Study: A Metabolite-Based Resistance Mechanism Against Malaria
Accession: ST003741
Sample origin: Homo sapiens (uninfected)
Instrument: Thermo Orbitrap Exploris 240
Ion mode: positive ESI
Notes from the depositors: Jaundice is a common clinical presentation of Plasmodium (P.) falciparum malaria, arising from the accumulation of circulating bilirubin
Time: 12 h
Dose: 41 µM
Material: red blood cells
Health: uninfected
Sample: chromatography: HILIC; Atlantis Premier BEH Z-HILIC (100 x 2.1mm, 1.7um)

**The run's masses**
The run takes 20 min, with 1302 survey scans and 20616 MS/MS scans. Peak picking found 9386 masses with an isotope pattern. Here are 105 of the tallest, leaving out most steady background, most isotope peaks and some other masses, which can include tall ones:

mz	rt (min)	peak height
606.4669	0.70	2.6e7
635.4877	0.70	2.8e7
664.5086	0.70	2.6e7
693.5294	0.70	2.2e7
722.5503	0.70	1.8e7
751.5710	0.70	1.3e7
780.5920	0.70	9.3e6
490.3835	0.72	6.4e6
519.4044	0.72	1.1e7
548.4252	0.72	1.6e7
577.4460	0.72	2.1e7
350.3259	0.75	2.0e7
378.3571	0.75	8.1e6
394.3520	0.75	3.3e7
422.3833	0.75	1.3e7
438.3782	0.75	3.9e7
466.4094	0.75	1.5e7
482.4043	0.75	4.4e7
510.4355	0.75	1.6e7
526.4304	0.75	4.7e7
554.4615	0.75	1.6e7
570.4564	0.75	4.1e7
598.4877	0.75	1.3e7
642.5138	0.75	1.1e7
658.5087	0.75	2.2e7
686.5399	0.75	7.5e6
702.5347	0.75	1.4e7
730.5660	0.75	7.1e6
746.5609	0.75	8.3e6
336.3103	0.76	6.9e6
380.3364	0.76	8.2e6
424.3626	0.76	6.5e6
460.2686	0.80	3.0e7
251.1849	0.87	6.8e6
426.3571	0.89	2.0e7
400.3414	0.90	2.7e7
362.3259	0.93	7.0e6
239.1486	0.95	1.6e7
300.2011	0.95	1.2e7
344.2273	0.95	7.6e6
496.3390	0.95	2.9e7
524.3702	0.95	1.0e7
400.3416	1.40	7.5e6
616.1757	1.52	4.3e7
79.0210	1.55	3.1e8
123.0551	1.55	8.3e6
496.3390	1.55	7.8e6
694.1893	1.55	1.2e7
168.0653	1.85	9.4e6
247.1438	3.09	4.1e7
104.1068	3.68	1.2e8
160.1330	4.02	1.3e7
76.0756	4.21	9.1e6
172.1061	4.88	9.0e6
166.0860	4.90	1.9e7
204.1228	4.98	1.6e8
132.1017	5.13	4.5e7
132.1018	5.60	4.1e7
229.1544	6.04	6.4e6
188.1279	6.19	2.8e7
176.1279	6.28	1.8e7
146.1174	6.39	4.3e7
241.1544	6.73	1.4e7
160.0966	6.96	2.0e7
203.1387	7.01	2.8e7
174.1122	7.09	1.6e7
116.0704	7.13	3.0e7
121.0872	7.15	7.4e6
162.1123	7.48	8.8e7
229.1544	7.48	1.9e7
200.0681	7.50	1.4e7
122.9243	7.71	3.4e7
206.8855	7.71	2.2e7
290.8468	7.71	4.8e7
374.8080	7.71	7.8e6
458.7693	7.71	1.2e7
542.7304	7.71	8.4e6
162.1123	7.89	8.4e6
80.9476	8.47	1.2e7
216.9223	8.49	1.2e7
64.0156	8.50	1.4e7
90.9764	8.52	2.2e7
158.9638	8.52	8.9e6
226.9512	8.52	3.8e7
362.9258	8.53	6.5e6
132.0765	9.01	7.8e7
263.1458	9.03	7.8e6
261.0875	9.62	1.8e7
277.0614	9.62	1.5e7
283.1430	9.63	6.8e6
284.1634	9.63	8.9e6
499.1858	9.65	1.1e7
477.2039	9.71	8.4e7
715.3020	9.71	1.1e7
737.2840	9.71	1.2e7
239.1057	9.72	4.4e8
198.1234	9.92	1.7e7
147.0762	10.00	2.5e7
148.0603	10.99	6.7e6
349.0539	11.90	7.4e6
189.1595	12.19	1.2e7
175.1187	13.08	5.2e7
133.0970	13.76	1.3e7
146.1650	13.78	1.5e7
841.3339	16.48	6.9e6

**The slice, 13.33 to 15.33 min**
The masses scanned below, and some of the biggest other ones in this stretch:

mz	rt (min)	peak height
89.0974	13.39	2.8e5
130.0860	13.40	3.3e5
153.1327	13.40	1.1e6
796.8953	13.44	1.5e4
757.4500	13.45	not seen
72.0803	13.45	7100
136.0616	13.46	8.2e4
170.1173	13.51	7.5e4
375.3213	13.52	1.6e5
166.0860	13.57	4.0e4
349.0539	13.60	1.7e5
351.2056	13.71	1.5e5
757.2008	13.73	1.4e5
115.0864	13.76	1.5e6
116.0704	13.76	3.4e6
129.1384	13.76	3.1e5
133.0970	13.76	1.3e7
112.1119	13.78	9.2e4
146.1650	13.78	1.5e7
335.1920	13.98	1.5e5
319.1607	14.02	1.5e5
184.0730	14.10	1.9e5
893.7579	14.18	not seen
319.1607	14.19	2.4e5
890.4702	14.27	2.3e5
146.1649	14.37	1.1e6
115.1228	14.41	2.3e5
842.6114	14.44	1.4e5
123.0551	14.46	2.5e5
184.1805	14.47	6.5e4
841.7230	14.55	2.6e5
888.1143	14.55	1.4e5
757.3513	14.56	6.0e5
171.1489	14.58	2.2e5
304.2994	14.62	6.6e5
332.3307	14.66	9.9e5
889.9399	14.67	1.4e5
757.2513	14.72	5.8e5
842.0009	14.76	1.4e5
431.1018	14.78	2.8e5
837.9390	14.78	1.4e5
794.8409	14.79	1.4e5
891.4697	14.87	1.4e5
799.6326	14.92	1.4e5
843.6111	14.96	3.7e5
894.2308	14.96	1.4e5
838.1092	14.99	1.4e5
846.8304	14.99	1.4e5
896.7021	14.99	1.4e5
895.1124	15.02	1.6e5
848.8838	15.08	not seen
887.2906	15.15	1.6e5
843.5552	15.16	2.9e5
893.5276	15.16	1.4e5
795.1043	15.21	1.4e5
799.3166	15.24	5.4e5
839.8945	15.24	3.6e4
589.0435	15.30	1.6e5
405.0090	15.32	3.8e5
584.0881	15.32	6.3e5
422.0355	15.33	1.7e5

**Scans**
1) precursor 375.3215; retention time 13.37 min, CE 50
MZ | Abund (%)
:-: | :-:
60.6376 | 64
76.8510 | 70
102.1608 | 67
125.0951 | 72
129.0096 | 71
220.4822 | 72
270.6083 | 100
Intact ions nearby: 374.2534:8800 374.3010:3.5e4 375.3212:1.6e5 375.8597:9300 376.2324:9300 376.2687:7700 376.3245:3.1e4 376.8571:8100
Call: Ion formula probably C20H43N2O4+. This scan alone may not settle the call. Some main peaks are unassigned, so the spectrum may be mixed.

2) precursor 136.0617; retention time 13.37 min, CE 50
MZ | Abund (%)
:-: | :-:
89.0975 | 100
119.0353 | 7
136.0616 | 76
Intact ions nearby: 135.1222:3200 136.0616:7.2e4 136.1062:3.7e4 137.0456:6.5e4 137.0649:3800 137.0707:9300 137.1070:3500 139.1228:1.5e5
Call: Ion formula C5H6N5+; adduct and structure open.

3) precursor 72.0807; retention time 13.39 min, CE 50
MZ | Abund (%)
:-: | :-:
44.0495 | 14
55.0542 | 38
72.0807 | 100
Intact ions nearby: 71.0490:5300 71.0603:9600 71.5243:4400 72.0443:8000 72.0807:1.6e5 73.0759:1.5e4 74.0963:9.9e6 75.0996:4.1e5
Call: Ion C4H10N+, likely [M+H]+ of C4H9N; structure open.
Peaks:
- 44.0495 C2H6N+ (loss of C2H4)
- 55.0542 C4H7+ (loss of NH3)
- 72.0807 C4H10N+ precursor
Chance of each structure:
- Pyrrolidine, C1CCNC1 as [M+H]+: 0.22
- 1-aminobutan-2-ol, CCC(O)CN as [M+H-H2O]+: 0.03
- not listed: 0.75

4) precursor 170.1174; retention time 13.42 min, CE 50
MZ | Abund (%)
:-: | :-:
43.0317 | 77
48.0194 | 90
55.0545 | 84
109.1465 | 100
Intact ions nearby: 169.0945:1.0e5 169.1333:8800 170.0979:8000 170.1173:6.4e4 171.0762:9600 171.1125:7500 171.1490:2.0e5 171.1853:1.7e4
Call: Ion formula probably C9H16NO2+. Some main peaks are unassigned, so the spectrum may be mixed.

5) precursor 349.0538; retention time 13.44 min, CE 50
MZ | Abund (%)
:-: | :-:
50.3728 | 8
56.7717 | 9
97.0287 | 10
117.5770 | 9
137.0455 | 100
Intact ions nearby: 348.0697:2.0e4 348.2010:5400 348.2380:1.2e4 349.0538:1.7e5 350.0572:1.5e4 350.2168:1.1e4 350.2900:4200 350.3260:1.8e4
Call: Likely Inosine-5'-monophosphate, O=c1nc[nH]c2c1ncn2C1OC(COP(=O)(O)O)C(O)C1O (C10H13N4O8P, [M+H]+). Class: Purine nucleotides.
Peaks:
- 97.0287 C5H5O2+
- 137.0455 C5H5N4O+
Chance of each structure for C10H13N4O8P [M+H]+:
- Inosine-5'-monophosphate, O=c1nc[nH]c2c1ncn2C1OC(COP(=O)(O)O)C(O)C1O: 0.88
- not listed: 0.12

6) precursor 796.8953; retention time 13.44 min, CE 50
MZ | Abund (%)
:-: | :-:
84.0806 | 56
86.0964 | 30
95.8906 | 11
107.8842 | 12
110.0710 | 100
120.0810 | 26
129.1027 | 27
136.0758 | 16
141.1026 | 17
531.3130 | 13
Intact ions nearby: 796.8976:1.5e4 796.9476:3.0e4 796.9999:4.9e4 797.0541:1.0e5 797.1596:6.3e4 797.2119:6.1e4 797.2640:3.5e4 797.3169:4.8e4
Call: Low-mass fragments fit 141.1026 C7H13N2O+, 136.0758 C8H10NO+, 120.0810 C8H10N+, 110.0710 C5H8N3+, 86.0964 C5H12N+, 84.0806 C5H10N+. Possible markers: 136.0758 (tyrosine immonium), 120.0810 (phenylalanine immonium), 110.0710 (histidine immonium). No formula scored well. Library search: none. The spectrum may be mixed.

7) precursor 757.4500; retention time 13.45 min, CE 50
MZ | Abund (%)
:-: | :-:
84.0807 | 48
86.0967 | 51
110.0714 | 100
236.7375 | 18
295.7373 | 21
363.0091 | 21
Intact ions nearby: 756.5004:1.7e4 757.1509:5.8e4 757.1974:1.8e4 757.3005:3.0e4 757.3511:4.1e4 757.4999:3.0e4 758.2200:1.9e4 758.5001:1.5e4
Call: Low-mass fragments fit 110.0714 C5H8N3+, 86.0967 C5H12N+, 84.0807 C5H10N+. Possible markers: 110.0714 (histidine immonium), 86.0967 (leucine or isoleucine immonium), 84.0807 (lysine or pipecolate immonium). No formula scored well. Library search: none.

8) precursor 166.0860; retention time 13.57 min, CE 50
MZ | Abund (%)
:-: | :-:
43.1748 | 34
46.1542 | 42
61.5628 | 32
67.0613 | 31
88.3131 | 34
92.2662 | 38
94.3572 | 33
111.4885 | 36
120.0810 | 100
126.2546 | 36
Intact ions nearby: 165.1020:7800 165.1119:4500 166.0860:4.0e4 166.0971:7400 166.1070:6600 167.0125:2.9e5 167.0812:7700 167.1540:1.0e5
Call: Ion formula C9H12NO2+; adduct and structure open. This scan alone may not settle the call. Some main peaks are unassigned, so the spectrum may be mixed.

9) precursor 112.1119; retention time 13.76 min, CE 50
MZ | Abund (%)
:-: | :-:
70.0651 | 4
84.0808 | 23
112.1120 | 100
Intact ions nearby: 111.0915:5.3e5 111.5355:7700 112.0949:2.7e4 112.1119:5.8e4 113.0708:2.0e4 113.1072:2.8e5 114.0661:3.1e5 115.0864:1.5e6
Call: Ion formula C7H14N+; adduct and structure open. Possibly formed in the source.
Peaks:
- 70.0651 C4H8N+ (loss of C3H6)
- 84.0808 C5H10N+ (loss of C2H4)
- 112.1120 C7H14N+ precursor

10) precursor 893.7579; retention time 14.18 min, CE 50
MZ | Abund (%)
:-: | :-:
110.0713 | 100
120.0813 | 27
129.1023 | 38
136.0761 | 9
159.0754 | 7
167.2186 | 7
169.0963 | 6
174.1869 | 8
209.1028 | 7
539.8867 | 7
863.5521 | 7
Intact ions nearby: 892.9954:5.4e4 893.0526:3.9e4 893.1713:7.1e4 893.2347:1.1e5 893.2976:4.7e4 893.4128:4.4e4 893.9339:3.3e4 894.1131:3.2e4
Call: Low-mass fragments fit 129.1023 C6H13N2O+, 110.0713 C5H8N3+. Possible markers: 110.0713 (histidine immonium). No formula scored well. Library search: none.

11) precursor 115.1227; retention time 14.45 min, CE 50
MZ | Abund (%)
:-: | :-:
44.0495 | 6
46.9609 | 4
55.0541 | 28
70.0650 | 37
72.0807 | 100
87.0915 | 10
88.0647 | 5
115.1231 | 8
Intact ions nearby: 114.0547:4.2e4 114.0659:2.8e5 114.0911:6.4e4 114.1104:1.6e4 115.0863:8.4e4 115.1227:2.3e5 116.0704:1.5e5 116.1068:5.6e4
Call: Ion C6H15N2+, likely [M+H]+ of C6H14N2; structure open.
Peaks:
- 44.0495 C2H6N+ (loss of C4H9N)
- 55.0541 C4H7+ (loss of C2H8N2)
- 70.0650 C4H8N+ (loss of C2H7N)
- 72.0807 C4H10N+ (loss of C2H5N)
- 87.0915 C4H11N2+ (loss of C2H4)
- 115.1231 C6H15N2+ precursor
Chance of each structure for C6H14N2 [M+H]+:
- 2,4,5-trimethylimidazolidine, CC1NC(C)C(C)N1: 0.05
- 2-methyl-1,3-diazepane, CC1NCCCCN1: 0.04
- N'-ethenylbutane-1,4-diamine, C=CNCCCCN: 0.04
- 2-(aziridin-1-yl)-2-methylpropan-1-amine, CC(C)(CN)N1CC1: 0.03
- not listed: 0.84

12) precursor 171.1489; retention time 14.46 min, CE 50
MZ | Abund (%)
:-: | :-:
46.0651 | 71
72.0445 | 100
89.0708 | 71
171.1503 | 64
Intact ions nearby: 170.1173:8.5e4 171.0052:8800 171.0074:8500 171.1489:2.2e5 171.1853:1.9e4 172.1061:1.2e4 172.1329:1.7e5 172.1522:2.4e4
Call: [M+H]+ of C9H18N2O: 3-Cyclohexyl-1,1-dimethylurea, CN(C)C(=O)NC1CCCCC1. Class: Organic carbonic acids and derivatives.
Peaks:
- 46.0651 C2H8N+
- 72.0445 C3H6NO+ (loss of C6H13N)
- 89.0708 C3H9N2O+ (loss of C6H10)
- 171.1503 C9H19N2O+ precursor
Chance of each structure for C9H18N2O [M+H]+:
- 3-Cyclohexyl-1,1-dimethylurea, CN(C)C(=O)NC1CCCCC1: 0.90
- not listed: 0.10

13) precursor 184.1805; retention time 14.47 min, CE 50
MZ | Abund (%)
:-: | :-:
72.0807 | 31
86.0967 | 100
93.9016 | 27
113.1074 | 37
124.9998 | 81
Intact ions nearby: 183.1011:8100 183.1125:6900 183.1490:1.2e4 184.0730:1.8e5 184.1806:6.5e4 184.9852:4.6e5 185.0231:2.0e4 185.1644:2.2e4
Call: Ion formula C10H22N3+; adduct and structure open.
Peaks:
- 72.0807 C4H10N+
- 86.0967 C5H12N+ (loss of C5H10N2)
- 113.1074 C6H13N2+ (loss of C4H9N)

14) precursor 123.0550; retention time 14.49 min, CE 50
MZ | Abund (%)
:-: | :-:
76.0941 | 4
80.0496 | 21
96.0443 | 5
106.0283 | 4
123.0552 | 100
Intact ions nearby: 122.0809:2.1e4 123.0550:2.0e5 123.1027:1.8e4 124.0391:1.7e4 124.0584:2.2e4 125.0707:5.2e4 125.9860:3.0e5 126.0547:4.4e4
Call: [M+H]+ of C6H6N2O: Nicotinamide, NC(=O)c1cccnc1.
Peaks:
- 80.0496 C5H6N+ (loss of HNCO)
- 96.0443 C5H6NO+ (loss of HCN)
- 106.0283 C6H4NO+ (loss of NH3)
- 123.0552 C6H7N2O+ precursor
Chance of each structure for C6H6N2O [M+H]+:
- Nicotinamide, NC(=O)c1cccnc1: 0.91
- not listed: 0.09

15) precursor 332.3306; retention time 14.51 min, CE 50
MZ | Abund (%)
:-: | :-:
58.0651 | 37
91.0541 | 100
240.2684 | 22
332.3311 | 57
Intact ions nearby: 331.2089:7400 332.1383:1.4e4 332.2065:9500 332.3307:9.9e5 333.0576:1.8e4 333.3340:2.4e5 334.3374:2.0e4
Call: Ion formula C23H42N+; adduct and structure open.
Peaks:
- 58.0651 C3H8N+
- 91.0541 C7H7+
- 240.2684 C16H34N+ (loss of C7H8)
- 332.3311 C23H42N+ precursor

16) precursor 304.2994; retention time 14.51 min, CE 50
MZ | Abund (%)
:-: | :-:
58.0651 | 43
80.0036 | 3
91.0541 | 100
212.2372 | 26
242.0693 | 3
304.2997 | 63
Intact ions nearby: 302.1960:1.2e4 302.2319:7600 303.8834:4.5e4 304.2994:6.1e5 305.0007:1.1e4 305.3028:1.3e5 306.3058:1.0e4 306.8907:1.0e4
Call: Benzododecinium, CCCCCCCCCCCC[N+](C)(C)Cc1ccccc1 or a close isomer (C21H38N, [M]+).
Peaks:
- 58.0651 C3H8N+
- 91.0541 C7H7+
- 212.2372 C14H30N+ (loss of C7H8)
- 304.2997 C21H38N+ precursor

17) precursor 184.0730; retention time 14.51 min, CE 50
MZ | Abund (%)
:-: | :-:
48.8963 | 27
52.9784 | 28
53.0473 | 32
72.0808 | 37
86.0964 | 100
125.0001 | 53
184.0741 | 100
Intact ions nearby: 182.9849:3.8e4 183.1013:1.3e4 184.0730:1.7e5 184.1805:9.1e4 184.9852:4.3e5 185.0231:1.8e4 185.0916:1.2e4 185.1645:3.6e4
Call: Ion formula C5H15NO4P+; adduct and structure open. Class: Organic phosphoric acids and derivatives.
Peaks:
- 72.0808 C4H10N+
- 86.0964 C5H12N+ (loss of H3PO4)
- 125.0001 C2H6O4P+ (loss of C3H9N)
- 184.0741 C5H15NO4P+ precursor

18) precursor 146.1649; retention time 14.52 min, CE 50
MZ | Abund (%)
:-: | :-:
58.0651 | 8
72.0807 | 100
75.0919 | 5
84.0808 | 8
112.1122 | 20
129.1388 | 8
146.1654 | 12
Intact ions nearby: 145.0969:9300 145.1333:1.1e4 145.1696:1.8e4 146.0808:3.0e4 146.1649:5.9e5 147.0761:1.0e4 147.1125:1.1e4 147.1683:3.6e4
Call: spermidine, C7H19N3, [M+H]+, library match (level 2). SMILES NCCCCNCCCN.
Peaks:
- 58.0651 C3H8N+ (loss of C4H12N2)
- 72.0807 C4H10N+ (loss of C3H10N2)
- 75.0919 C3H11N2+ (loss of C4H9N)
- 129.1388 C7H17N2+ (loss of NH3)
- 146.1654 C7H20N3+ precursor

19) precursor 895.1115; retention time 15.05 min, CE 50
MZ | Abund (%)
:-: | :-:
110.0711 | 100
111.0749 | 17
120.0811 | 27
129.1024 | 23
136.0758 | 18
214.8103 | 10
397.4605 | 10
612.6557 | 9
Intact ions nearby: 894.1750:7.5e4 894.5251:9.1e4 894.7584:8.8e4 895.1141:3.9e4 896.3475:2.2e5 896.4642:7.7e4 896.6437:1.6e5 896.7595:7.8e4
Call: Low-mass fragments fit 136.0758 C8H10NO+, 129.1024 C6H13N2O+, 120.0811 C8H10N+, 110.0711 C5H8N3+. Possible markers: 136.0758 (tyrosine immonium), 120.0811 (phenylalanine immonium), 110.0711 (histidine immonium). No formula scored well. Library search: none. The spectrum may be mixed.

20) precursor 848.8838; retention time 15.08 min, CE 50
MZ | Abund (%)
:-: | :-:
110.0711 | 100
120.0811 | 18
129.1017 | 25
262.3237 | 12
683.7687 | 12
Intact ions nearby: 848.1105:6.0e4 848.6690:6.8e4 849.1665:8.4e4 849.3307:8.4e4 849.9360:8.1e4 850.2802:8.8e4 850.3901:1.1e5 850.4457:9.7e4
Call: Low-mass fragments fit 129.1017 C6H13N2O+, 120.0811 C8H10N+, 110.0711 C5H8N3+. Possible markers: 120.0811 (phenylalanine immonium), 110.0711 (histidine immonium). No formula scored well. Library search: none.

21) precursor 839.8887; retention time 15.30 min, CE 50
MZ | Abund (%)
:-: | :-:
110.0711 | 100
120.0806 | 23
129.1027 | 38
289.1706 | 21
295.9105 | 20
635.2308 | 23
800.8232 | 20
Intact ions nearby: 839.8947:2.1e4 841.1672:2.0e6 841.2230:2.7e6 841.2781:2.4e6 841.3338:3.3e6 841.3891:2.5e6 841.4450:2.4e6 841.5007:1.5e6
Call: Low-mass fragments fit 120.0806 C8H10N+, 110.0711 C5H8N3+. Possible markers: 120.0806 (phenylalanine immonium), 110.0711 (histidine immonium). No formula scored well. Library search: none. The spectrum may be mixed.

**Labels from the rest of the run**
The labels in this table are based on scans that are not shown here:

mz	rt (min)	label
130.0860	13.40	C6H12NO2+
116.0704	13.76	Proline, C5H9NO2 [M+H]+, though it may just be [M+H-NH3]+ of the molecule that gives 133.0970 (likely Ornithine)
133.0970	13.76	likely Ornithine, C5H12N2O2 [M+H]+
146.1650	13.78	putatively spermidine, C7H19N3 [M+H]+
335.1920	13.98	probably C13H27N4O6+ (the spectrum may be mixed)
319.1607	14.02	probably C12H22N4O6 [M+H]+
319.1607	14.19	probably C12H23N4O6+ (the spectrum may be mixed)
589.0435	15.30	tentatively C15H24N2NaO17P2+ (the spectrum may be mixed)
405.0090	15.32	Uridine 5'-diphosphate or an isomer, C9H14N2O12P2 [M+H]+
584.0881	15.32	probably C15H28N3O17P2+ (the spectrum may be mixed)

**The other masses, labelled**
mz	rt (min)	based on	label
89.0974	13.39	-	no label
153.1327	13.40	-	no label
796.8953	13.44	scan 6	no label
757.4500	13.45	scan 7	no label
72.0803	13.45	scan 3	probably C4H9N [M+H]+
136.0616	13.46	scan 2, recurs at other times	probably C5H6N5+ (perhaps background, or a peak's tail)
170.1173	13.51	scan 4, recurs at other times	tentatively C9H16NO2+ (the spectrum may be mixed) (perhaps background, or a peak's tail)
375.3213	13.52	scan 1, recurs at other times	tentatively C20H43N2O4+ (the spectrum may be mixed) (perhaps background, or a peak's tail)
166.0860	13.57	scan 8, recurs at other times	probably C9H12NO2+ (the spectrum may be mixed) (perhaps background, or a peak's tail)
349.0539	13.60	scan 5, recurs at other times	likely Inosine-5'-monophosphate, C10H13N4O8P [M+H]+ (perhaps background, or a peak's tail)
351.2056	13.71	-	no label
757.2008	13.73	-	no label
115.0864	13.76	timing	probably [M+H-H2O]+ of the molecule that gives 133.0970 (likely Ornithine)
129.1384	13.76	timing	probably [M+H-NH3]+ of the molecule that gives 146.1650 (putatively spermidine)
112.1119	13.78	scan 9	C7H14N+
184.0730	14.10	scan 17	C5H15NO4P+
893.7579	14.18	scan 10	no label
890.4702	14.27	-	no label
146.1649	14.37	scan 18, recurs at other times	putatively spermidine, C7H19N3 [M+H]+ (perhaps background, or a peak's tail)
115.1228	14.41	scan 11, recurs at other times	probably C6H14N2 [M+H]+ (perhaps background, or a peak's tail)
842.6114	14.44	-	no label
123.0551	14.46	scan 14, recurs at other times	Nicotinamide, C6H6N2O [M+H]+ (perhaps background, or a peak's tail)
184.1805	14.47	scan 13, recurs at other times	C10H22N3+ (perhaps background, or a peak's tail)
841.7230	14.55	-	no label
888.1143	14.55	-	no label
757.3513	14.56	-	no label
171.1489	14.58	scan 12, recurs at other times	3-Cyclohexyl-1,1-dimethylurea, C9H18N2O [M+H]+ (perhaps background, or a peak's tail)
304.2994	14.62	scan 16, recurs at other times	Benzododecinium or an isomer, C21H38N [M]+, usually a lab contaminant (perhaps background, or a peak's tail)
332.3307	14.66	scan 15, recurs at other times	C23H42N+ (perhaps background, or a peak's tail)
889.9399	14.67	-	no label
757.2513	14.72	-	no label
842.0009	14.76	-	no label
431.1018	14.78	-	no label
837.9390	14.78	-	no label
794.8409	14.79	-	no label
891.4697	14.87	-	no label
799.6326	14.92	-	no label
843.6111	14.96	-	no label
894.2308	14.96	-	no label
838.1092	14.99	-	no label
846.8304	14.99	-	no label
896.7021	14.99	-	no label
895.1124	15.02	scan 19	no label
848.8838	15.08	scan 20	no label
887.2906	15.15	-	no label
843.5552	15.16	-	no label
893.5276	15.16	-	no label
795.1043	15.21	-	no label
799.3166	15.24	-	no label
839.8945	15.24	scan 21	no label
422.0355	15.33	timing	probably [M+NH4]+ of the molecule that gives 405.0090 (Uridine 5'-diphosphate or an isomer)

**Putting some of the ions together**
- At 13.76 min, 2 masses probably come from one molecule, likely Ornithine (C5H12N2O2): 133.0970 [M+H]+ and 115.0864 [M+H-H2O]+.
- At 13.78 min, 2 masses probably come from one molecule, putatively spermidine (C7H19N3): 146.1650 [M+H]+ and 129.1384 [M+H-NH3]+.
- At 15.32 min, 2 masses probably come from one molecule, Uridine 5'-diphosphate or an isomer (C9H14N2O12P2): 405.0090 [M+H]+ and 422.0355 [M+NH4]+.